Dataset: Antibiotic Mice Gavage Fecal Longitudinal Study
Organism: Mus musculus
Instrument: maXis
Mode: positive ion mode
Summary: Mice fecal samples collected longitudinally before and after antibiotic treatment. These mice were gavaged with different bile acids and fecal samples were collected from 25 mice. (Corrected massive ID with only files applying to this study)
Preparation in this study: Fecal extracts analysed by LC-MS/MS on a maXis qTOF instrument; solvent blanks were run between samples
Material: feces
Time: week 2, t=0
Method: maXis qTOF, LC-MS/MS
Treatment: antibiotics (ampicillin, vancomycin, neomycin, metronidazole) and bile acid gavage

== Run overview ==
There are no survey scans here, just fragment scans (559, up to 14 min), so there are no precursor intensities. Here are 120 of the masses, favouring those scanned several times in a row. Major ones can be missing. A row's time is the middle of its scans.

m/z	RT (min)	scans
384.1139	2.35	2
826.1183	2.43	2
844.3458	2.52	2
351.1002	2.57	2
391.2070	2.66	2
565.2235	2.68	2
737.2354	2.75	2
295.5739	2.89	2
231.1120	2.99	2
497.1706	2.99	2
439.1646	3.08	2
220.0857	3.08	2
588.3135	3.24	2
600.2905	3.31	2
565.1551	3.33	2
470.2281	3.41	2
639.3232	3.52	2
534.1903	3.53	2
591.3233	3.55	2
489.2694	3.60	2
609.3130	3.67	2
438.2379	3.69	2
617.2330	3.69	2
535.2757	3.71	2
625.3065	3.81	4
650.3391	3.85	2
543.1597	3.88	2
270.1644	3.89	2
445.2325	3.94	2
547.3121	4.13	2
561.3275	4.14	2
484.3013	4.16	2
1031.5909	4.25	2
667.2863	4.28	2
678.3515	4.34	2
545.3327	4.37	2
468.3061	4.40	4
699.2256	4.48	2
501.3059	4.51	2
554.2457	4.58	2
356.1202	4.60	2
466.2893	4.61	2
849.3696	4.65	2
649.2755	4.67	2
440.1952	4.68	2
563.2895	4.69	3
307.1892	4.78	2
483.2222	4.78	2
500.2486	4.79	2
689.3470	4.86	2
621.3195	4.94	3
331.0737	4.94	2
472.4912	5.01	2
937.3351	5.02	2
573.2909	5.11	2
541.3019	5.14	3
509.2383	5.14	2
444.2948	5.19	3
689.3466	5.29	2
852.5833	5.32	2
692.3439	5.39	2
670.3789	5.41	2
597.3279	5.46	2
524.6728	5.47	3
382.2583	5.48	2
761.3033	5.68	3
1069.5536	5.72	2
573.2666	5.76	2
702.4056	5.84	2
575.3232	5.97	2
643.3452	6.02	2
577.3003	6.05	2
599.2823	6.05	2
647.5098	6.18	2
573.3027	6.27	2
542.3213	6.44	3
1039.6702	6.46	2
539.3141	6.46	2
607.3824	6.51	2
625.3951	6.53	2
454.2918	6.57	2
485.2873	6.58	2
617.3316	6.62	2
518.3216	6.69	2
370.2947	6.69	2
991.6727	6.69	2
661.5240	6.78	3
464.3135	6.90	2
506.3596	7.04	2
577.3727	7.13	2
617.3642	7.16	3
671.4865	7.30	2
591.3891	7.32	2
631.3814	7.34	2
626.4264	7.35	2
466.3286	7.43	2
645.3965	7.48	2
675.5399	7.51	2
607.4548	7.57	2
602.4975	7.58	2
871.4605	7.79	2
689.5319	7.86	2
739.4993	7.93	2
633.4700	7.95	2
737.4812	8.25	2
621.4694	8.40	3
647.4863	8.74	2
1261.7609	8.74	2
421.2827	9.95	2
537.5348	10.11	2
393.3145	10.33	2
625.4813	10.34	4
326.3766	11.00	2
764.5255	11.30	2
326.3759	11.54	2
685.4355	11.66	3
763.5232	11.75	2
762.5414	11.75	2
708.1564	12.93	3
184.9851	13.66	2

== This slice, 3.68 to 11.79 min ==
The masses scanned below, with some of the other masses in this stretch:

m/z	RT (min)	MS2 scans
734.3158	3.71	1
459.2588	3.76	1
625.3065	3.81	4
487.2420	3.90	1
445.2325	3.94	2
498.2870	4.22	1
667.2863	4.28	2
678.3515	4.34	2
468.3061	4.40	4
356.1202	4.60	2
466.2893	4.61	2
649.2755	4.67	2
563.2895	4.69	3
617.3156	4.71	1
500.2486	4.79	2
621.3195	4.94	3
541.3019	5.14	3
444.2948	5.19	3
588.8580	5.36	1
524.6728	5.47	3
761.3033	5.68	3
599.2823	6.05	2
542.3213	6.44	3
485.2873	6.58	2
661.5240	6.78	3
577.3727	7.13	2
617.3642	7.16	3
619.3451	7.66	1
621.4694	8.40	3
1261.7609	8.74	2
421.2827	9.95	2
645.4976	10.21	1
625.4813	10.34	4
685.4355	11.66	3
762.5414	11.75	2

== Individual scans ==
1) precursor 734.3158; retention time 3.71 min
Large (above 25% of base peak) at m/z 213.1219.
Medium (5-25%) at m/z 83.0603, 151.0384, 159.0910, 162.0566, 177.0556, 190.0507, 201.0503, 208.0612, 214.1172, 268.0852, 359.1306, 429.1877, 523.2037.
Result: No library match. Formula: undetermined. Small ions: 159.0910 C10H11N2+, 83.0603 C4H7N2+.

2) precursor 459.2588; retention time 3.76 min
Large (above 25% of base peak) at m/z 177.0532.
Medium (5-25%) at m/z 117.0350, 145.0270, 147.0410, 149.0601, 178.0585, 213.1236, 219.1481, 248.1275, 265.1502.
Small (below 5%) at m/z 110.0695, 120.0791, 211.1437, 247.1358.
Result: Best ion formula, uncertain: C24H35N4O5+. This ion alone may not settle the call. (p = 0.87)

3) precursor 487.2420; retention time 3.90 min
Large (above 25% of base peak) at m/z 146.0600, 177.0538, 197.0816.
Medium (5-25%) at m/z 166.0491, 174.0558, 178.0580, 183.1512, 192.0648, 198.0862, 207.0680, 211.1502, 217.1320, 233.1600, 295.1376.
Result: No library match. Formula: undetermined.

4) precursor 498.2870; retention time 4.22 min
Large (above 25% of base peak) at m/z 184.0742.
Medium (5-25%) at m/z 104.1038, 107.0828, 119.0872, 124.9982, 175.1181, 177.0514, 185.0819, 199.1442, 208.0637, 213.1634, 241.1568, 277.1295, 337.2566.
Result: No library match. Formula: undetermined.

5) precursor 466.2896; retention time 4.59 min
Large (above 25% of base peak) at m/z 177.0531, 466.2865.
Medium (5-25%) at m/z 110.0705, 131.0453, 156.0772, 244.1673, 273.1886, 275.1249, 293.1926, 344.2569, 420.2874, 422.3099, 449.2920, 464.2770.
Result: Best ion formula, uncertain: C24H40N3O6+. (p = 0.53)

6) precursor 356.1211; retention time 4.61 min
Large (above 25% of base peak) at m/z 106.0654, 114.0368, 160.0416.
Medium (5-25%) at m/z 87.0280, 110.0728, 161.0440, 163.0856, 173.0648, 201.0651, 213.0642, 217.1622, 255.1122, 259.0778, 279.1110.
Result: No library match. Formula: undetermined. Small ions: 106.0654 C7H8N+.

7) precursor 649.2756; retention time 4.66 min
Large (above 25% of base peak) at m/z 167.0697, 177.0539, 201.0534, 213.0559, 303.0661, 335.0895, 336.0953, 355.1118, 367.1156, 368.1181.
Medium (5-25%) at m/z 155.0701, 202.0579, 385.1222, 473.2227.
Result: C35H41N2O10+; most likely C35H40N2O10 as [M+H]+. No structure assigned. (p = 0.84).
Possible structures for C35H40N2O10 [M+H]+ (probability): COc1cc(C=CC(=O)NCCCCNC(=O)C=Cc2cc(OC)c3c(c2)C(CO)C(c2cc(OC)c(O)c(OC)c2)O3)ccc1O (in silico) (10%); none of these (90%)

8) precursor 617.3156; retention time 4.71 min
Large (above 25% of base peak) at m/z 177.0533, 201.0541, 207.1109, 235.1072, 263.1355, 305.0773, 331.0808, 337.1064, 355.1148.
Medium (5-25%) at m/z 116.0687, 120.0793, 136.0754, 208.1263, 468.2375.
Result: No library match. Formula: undetermined.

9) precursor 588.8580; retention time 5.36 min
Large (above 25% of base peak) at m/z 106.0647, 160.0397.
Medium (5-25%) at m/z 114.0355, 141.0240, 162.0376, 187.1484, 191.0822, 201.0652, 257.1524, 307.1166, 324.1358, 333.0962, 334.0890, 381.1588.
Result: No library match. Formula: undetermined. Small ions: 106.0647 C7H8N+.

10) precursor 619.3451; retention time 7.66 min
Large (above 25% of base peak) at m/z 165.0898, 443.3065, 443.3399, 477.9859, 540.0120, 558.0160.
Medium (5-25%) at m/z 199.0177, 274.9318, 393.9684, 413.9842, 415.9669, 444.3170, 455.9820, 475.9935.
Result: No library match. Formula: undetermined.

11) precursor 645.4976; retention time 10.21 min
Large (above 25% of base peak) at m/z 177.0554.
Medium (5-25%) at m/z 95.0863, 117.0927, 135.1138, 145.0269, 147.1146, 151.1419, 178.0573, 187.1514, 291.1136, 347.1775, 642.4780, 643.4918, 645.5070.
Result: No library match. Formula: undetermined. Small ions: 95.0863 C7H11+.

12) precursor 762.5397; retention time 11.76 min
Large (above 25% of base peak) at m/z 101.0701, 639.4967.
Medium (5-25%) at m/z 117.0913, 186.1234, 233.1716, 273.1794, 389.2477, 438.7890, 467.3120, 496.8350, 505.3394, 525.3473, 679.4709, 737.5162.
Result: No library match. Formula: undetermined. Small ions: 117.0913 C6H13O2+, 101.0701 C4H9N2O+.

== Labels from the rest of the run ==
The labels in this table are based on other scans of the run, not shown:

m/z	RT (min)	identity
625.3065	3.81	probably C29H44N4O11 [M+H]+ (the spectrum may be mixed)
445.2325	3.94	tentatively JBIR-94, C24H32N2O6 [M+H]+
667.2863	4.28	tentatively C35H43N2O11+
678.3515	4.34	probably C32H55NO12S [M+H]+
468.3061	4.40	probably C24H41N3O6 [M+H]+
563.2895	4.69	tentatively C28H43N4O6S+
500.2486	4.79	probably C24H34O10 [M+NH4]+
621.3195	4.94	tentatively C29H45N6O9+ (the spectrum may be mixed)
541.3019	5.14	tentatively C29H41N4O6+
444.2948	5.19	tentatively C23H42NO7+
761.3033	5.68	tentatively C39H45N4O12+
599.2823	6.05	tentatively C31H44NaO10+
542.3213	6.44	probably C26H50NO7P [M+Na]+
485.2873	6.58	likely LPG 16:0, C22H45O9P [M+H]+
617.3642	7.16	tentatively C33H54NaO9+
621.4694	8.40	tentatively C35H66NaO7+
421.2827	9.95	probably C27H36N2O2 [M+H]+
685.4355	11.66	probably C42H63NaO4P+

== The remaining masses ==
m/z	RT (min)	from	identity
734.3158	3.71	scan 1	no label
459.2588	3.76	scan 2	tentatively C24H35N4O5+
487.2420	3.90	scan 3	no label
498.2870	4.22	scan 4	no label
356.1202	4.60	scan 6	no label
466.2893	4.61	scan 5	tentatively C24H40N3O6+
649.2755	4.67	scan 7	probably C35H40N2O10 [M+H]+
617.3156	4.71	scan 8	no label
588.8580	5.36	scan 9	no label
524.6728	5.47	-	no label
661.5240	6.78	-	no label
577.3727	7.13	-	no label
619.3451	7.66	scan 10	no label
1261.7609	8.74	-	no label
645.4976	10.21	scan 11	no label
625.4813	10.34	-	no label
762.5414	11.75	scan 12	no label